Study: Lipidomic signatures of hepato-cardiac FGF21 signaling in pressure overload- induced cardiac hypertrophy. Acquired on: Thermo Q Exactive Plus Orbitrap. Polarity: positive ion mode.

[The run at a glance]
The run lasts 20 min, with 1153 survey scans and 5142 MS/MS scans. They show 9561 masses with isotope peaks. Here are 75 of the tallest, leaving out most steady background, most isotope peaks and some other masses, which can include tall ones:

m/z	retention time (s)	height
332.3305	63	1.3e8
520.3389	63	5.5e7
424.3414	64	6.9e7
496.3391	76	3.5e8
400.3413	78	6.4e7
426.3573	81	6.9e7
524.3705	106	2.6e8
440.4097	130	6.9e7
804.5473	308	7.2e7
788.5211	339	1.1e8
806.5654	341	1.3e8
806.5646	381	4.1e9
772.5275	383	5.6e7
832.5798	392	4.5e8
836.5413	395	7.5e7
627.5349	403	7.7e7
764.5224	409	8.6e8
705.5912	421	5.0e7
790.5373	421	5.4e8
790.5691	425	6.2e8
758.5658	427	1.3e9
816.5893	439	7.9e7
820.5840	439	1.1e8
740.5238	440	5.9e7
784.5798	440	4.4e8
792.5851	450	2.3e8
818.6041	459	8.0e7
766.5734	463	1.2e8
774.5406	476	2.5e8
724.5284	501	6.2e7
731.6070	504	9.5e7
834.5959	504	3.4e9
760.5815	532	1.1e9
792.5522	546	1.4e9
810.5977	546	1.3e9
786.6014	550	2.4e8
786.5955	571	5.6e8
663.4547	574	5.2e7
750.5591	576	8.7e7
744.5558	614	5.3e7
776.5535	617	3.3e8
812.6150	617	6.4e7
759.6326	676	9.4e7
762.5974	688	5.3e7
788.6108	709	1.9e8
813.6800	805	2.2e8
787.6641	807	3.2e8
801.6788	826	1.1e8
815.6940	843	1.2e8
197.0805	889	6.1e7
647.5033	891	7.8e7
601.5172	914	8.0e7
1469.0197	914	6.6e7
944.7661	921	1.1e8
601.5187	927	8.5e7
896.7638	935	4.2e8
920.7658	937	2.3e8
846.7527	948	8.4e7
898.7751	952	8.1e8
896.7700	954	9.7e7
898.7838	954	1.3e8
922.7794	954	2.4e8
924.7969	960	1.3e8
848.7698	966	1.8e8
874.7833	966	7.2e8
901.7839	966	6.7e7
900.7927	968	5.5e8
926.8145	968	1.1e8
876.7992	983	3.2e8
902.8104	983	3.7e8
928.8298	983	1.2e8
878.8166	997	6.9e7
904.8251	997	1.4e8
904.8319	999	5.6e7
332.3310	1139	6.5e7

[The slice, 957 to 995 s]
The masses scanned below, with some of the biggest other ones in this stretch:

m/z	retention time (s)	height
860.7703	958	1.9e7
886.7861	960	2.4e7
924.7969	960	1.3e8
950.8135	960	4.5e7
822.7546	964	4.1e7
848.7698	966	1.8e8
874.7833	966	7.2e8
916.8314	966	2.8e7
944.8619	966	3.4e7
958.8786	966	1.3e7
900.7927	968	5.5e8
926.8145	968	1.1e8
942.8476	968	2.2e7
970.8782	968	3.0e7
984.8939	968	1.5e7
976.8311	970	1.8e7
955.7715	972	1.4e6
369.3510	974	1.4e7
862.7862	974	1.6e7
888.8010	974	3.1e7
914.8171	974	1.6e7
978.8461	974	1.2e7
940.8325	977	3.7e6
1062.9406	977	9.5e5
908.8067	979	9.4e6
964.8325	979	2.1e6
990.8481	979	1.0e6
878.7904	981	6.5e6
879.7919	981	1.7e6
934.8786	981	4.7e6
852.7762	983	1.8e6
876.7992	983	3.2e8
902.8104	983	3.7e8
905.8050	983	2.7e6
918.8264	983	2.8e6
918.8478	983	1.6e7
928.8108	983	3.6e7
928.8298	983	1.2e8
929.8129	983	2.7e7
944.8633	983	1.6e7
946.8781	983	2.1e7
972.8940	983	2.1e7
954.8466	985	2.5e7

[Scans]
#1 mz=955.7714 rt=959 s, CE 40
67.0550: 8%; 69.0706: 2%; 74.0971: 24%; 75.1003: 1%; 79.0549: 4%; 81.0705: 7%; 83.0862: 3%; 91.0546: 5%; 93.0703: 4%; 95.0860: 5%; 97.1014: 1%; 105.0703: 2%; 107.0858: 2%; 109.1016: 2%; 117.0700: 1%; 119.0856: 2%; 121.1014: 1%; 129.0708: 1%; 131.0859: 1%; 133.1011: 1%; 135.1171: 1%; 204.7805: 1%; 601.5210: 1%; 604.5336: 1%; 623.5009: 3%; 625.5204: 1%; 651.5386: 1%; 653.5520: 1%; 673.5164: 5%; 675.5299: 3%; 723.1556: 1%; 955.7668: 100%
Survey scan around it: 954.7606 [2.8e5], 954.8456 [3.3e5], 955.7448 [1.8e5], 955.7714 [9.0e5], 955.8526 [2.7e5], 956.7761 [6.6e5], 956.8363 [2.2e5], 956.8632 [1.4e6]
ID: By mass alone: 121.1014 C9H13+, 119.0856 C9H11+, 109.1016 C8H13+, 107.0858 C8H11+, 105.0703 C8H9+, 97.1014 C7H13+, 95.0860 C7H11+, 93.0703 C7H9+, 91.0546 C7H7+, 83.0862 C6H11+, 81.0705 C6H9+, 79.0549 C6H7+, 74.0971 C4H12N+, 69.0706 C5H9+, 67.0550 C5H7+. No confident formula. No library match.

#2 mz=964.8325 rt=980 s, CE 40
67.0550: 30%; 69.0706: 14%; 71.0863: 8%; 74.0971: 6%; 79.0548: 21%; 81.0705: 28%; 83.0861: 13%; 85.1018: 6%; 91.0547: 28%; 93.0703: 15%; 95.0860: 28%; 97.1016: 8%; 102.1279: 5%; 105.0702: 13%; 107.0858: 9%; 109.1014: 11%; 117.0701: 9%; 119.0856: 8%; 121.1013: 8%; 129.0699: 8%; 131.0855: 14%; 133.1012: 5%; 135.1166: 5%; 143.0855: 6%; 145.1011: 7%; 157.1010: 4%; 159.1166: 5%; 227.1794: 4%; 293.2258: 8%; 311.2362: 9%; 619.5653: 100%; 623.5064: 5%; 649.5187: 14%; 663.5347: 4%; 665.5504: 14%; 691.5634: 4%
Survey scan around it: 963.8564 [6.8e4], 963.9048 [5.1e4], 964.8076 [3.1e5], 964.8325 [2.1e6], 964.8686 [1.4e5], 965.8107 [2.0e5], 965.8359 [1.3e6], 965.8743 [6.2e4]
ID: triacylglycerol; TG 59:7; C62H106O6; [M+NH4]+. Sum composition; the individual chains are not resolved.
Peaks:
  67.0550 C5H7+
  69.0706 C5H9+
  71.0863 C5H11+
  74.0971 C4H12N+
  79.0548 C6H7+
  81.0705 C6H9+
  83.0861 C6H11+
  85.1018 C6H13+
  91.0547 C7H7+
  93.0703 C7H9+
  95.0860 C7H11+
  97.1016 C7H13+
  102.1279 C6H16N+
  105.0702 C8H9+
  107.0858 C8H11+
  109.1014 C8H13+
  117.0701 C9H9+
  119.0856 C9H11+
  121.1013 C9H13+
  129.0699 C10H9+
  131.0855 C10H11+
  133.1012 C10H13+
  135.1166 C10H15+
  143.0855 C11H11+
  145.1011 C11H13+
  157.1010 C12H13+
  159.1166 C12H15+
  227.1794 C17H23+
  293.2258 C22H29+
  311.2362 C22H31O+
  619.5653 C40H75O4+
  623.5064 C41H67O4+
  649.5187 C43H69O4+
  663.5347 C44H71O4+
  665.5504 C44H73O4+

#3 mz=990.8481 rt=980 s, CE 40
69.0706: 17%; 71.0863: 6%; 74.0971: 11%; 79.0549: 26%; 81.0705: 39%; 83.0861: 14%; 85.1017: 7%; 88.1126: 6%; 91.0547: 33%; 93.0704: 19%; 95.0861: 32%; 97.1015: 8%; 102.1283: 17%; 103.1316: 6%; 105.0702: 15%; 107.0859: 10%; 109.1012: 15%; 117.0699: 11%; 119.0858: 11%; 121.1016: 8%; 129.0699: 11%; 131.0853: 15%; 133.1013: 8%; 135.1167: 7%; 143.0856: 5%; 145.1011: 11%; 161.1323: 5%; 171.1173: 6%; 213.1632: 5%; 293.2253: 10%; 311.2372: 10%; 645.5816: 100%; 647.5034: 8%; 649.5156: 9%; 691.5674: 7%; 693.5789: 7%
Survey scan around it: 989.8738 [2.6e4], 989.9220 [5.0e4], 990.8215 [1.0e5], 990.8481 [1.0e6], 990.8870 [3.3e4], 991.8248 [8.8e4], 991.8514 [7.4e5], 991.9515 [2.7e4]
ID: Likely formula C64H108O6 ([M+NH4]+, ion C64H112NO6+). Estimated probability 0.98. Class: Glycerolipids.
Peaks:
  69.0706 C5H9+
  71.0863 C5H11+
  79.0549 C6H7+
  81.0705 C6H9+
  83.0861 C6H11+
  85.1017 C6H13+
  91.0547 C7H7+
  93.0704 C7H9+
  95.0861 C7H11+
  97.1015 C7H13+
  105.0702 C8H9+
  107.0859 C8H11+
  109.1012 C8H13+
  117.0699 C9H9+
  119.0858 C9H11+
  121.1016 C9H13+
  129.0699 C10H9+
  131.0853 C10H11+
  133.1013 C10H13+
  135.1167 C10H15+
  143.0856 C11H11+
  145.1011 C11H13+
  161.1323 C12H17+
  171.1173 C13H15+
  213.1632 C16H21+
  311.2372 C22H31O+
  645.5816 C42H77O4+
  647.5034 C43H67O4+
  691.5674 C46H75O4+

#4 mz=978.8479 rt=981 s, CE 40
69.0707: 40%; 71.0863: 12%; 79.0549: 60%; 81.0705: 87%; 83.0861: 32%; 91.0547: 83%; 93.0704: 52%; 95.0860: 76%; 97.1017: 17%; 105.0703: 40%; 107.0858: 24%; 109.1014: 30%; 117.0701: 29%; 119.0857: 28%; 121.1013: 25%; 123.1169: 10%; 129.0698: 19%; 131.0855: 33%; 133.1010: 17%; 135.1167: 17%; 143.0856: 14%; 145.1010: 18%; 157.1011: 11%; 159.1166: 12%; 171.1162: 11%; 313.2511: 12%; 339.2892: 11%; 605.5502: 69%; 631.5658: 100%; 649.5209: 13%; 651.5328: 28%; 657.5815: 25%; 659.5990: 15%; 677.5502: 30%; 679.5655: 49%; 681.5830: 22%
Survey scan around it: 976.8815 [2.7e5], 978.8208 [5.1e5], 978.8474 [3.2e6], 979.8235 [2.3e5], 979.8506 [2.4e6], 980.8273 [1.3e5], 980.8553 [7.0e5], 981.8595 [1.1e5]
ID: Level 3: TG 60:7 | C63H108O6 | [M+NH4]+.
Peaks:
  69.0707 C5H9+
  71.0863 C5H11+
  79.0549 C6H7+
  81.0705 C6H9+
  83.0861 C6H11+
  91.0547 C7H7+
  93.0704 C7H9+
  95.0860 C7H11+
  97.1017 C7H13+
  105.0703 C8H9+
  107.0858 C8H11+
  109.1014 C8H13+
  117.0701 C9H9+
  119.0857 C9H11+
  121.1013 C9H13+
  123.1169 C9H15+
  129.0698 C10H9+
  131.0855 C10H11+
  133.1010 C10H13+
  135.1167 C10H15+
  143.0856 C11H11+
  145.1010 C11H13+
  157.1011 C12H13+
  159.1166 C12H15+
  339.2892 C21H39O3+
  605.5502 C39H73O4+
  631.5658 C41H75O4+
  649.5209 C43H69O4+
  651.5328 C43H71O4+
  657.5815 C43H77O4+
  659.5990 C43H79O4+
  677.5502 C45H73O4+
  679.5655 C45H75O4+
  681.5830 C45H77O4+

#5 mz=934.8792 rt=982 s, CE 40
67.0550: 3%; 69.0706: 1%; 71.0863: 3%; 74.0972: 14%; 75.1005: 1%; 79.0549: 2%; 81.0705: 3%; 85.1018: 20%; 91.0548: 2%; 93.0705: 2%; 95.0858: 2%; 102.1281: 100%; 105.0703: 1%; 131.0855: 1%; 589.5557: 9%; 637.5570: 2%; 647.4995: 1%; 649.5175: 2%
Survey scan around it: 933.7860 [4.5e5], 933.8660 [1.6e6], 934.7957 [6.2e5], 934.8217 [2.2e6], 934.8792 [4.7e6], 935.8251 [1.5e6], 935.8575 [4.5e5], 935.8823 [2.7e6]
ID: By mass alone: 102.1281 C6H16N+, 85.1018 C6H13+, 74.0972 C4H12N+. No confident formula. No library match.

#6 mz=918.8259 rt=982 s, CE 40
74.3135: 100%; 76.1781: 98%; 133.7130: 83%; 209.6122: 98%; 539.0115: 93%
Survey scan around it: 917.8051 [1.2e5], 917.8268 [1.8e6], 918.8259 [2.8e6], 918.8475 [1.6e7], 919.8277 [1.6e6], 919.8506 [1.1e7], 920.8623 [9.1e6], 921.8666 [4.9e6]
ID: Tentative composition C58H110NO6+. The selected precursor is its M+2 isotope peak. The spectrum may be mixed.

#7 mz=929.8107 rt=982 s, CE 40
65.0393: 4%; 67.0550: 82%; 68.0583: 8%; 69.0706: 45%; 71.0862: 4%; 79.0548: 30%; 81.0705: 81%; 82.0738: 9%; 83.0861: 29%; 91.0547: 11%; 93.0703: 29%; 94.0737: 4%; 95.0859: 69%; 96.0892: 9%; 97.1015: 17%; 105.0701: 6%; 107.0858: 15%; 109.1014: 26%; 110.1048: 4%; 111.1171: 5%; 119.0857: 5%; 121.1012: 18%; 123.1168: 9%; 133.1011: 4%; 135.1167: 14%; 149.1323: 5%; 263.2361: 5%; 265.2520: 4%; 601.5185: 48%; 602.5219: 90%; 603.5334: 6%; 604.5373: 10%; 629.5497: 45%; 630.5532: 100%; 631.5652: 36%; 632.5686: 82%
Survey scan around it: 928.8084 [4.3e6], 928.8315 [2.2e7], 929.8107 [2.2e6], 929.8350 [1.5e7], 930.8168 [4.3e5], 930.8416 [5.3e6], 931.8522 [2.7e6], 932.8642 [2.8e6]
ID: By mass alone: 149.1323 C11H17+, 135.1167 C10H15+, 123.1168 C9H15+, 121.1012 C9H13+, 109.1014 C8H13+, 107.0858 C8H11+, 105.0701 C8H9+, 97.1015 C7H13+, 95.0859 C7H11+, 93.0703 C7H9+, 91.0547 C7H7+, 83.0861 C6H11+, 81.0705 C6H9+, 79.0548 C6H7+, 69.0706 C5H9+, 67.0550 C5H7+. No confident formula. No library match. The spectrum may be mixed.

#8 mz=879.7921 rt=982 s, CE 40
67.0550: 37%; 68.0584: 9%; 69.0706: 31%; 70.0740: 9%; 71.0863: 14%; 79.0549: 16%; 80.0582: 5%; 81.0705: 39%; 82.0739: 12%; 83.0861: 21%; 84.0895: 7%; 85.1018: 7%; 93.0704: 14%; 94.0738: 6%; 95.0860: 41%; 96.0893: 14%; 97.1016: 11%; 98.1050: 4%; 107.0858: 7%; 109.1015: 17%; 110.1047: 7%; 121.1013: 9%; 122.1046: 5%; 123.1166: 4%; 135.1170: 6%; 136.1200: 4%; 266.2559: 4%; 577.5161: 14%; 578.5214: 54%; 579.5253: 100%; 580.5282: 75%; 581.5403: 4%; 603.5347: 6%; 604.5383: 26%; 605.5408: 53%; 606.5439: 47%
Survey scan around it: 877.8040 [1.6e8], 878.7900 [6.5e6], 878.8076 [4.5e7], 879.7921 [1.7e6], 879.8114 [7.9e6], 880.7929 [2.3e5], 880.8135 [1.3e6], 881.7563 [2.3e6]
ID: By mass alone: 135.1170 C10H15+, 121.1013 C9H13+, 109.1015 C8H13+, 107.0858 C8H11+, 97.1016 C7H13+, 95.0860 C7H11+, 93.0704 C7H9+, 85.1018 C6H13+, 83.0861 C6H11+, 81.0705 C6H9+, 79.0549 C6H7+, 71.0863 C5H11+, 69.0706 C5H9+, 67.0550 C5H7+. No confident formula. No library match. The spectrum may be mixed.

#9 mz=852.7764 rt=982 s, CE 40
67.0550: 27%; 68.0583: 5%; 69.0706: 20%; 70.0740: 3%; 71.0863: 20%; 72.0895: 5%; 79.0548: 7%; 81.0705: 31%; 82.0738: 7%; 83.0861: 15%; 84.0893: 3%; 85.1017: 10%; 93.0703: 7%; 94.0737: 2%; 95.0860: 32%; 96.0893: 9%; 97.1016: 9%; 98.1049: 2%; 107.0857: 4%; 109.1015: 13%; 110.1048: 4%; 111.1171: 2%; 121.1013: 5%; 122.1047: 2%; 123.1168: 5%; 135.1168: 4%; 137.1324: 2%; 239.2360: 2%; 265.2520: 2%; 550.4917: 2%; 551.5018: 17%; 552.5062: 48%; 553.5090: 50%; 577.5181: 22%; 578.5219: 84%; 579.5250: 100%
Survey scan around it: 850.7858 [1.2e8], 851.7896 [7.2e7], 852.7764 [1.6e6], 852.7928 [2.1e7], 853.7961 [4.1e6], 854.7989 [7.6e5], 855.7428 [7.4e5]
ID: By mass alone: 121.1013 C9H13+, 109.1015 C8H13+, 97.1016 C7H13+, 95.0860 C7H11+, 93.0703 C7H9+, 85.1017 C6H13+, 83.0861 C6H11+, 81.0705 C6H9+, 79.0548 C6H7+, 71.0863 C5H11+, 69.0706 C5H9+, 67.0550 C5H7+. No confident formula. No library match. The spectrum may be mixed.

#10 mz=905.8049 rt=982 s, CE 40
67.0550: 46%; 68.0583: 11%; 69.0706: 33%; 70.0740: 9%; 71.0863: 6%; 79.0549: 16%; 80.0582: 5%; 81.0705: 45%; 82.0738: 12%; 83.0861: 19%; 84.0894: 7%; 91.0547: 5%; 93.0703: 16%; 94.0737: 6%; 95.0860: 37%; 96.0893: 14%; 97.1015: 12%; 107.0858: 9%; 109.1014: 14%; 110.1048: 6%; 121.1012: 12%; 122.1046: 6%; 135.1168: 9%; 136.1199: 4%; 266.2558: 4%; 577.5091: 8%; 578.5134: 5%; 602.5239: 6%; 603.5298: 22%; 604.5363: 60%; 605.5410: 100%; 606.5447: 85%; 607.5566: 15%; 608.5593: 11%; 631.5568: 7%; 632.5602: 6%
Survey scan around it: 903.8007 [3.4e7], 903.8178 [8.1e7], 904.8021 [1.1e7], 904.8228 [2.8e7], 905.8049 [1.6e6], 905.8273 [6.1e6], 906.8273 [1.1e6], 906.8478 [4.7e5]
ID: By mass alone: 135.1168 C10H15+, 121.1012 C9H13+, 109.1014 C8H13+, 107.0858 C8H11+, 97.1015 C7H13+, 95.0860 C7H11+, 93.0703 C7H9+, 83.0861 C6H11+, 81.0705 C6H9+, 79.0549 C6H7+, 71.0863 C5H11+, 69.0706 C5H9+, 67.0550 C5H7+. No confident formula. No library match. The spectrum may be mixed.

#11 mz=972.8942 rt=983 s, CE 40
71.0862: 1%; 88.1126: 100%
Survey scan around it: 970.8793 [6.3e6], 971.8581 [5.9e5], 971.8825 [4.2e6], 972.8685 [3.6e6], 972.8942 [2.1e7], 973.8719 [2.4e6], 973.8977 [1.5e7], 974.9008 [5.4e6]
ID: Tentative composition C62H118NO6+. Estimated probability 0.78.

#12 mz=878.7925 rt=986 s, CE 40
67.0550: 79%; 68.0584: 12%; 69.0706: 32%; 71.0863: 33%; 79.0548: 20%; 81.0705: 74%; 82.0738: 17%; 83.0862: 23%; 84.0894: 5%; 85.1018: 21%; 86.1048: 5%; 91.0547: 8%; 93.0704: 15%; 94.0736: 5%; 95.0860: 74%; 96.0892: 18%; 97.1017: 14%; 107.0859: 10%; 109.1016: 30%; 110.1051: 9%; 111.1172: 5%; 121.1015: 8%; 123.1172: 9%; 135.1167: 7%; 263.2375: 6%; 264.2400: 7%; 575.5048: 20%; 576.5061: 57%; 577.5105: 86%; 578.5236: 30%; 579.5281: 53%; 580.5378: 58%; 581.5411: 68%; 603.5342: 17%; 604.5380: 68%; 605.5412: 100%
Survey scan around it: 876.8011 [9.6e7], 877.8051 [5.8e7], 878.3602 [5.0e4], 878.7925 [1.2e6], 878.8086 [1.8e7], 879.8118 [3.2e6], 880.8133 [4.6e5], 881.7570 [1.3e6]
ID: By mass alone: 135.1167 C10H15+, 123.1172 C9H15+, 121.1015 C9H13+, 109.1016 C8H13+, 107.0859 C8H11+, 97.1017 C7H13+, 95.0860 C7H11+, 93.0704 C7H9+, 91.0547 C7H7+, 85.1018 C6H13+, 83.0862 C6H11+, 81.0705 C6H9+, 79.0548 C6H7+, 71.0863 C5H11+, 69.0706 C5H9+, 67.0550 C5H7+. No confident formula. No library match. The spectrum may be mixed.

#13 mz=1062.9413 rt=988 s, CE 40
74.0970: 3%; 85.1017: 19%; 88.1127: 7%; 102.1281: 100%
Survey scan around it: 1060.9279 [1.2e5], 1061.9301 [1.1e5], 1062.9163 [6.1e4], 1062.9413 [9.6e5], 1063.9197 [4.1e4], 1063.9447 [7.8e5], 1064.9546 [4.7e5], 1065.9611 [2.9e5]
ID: Tentative composition C69H124NO6+. Estimated probability 0.79.
Peaks:
  85.1017 C6H13+

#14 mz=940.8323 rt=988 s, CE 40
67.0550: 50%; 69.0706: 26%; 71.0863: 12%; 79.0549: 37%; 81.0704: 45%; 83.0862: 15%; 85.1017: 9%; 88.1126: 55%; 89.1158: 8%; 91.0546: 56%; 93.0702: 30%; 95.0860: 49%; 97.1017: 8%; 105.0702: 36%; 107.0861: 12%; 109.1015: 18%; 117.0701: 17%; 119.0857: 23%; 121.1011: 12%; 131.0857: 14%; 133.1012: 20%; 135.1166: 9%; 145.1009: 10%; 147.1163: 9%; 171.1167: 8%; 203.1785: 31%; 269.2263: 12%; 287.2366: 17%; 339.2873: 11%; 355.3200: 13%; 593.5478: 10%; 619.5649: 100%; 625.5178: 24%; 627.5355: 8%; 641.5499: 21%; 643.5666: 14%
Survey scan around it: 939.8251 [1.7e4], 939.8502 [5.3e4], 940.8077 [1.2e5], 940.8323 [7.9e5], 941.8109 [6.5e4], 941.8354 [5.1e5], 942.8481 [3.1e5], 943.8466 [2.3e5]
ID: Composition C60H110NO6+; not identified further. Estimated probability 0.99. Class: Glycerolipids.
Peaks:
  67.0550 C5H7+
  69.0706 C5H9+
  71.0863 C5H11+
  79.0549 C6H7+
  81.0704 C6H9+
  83.0862 C6H11+
  85.1017 C6H13+
  91.0546 C7H7+
  93.0702 C7H9+
  95.0860 C7H11+
  97.1017 C7H13+
  105.0702 C8H9+
  107.0861 C8H11+
  109.1015 C8H13+
  117.0701 C9H9+
  119.0857 C9H11+
  121.1011 C9H13+
  131.0857 C10H11+
  133.1012 C10H13+
  135.1166 C10H15+
  145.1009 C11H13+
  147.1163 C11H15+
  171.1167 C13H15+
  269.2263 C20H29+
  287.2366 C20H31O+
  355.3200 C22H43O3+
  619.5649 C40H75O4+
  625.5178 C41H69O4+
  627.5355 C41H71O4+
  641.5499 C42H73O4+
  643.5666 C42H75O4+

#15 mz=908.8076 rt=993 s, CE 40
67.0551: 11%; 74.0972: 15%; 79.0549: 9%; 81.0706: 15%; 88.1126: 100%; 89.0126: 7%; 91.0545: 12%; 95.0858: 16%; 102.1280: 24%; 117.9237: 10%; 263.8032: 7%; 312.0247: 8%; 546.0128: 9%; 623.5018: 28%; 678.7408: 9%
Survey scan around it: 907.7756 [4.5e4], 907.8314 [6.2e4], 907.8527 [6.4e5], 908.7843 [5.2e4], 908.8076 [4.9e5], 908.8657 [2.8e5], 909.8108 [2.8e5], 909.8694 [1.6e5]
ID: By mass alone: 102.1280 C6H16N+, 95.0858 C7H11+, 91.0545 C7H7+, 88.1126 C5H14N+, 81.0706 C6H9+, 79.0549 C6H7+, 74.0972 C4H12N+, 67.0551 C5H7+. No confident formula. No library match.

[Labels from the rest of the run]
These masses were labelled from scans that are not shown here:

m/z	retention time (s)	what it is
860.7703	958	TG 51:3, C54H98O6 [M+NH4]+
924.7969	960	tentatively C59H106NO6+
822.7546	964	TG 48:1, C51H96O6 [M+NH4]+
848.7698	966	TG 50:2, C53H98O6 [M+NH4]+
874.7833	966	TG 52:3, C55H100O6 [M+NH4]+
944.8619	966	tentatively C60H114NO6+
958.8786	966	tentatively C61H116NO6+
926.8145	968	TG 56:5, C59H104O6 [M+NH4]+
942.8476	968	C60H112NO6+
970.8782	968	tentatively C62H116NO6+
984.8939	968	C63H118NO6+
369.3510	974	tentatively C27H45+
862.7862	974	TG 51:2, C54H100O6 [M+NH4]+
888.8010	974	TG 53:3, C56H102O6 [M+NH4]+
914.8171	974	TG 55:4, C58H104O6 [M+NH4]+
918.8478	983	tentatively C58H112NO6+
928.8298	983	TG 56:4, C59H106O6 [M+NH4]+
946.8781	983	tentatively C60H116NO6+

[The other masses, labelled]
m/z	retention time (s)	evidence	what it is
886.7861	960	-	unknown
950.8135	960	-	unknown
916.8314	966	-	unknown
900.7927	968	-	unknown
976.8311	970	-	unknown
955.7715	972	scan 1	unknown
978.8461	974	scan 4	TG 60:7, C63H108O6 [M+NH4]+
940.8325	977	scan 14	C60H110NO6+
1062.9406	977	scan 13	tentatively C69H124NO6+
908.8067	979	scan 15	unknown
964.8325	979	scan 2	TG 59:7, C62H106O6 [M+NH4]+
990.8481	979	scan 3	probably C64H108O6 [M+NH4]+
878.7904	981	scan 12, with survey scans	probably an isotope peak of 876.7992
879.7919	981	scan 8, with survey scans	probably an isotope peak of 876.7992
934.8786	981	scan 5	unknown
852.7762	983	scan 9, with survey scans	probably an isotope peak of 850.7859
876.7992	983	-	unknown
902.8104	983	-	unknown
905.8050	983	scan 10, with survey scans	probably an isotope peak of 902.8104
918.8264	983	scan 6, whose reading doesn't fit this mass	unknown
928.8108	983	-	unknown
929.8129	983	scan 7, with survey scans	probably an isotope peak of 928.8108
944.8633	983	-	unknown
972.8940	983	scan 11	tentatively C62H118NO6+
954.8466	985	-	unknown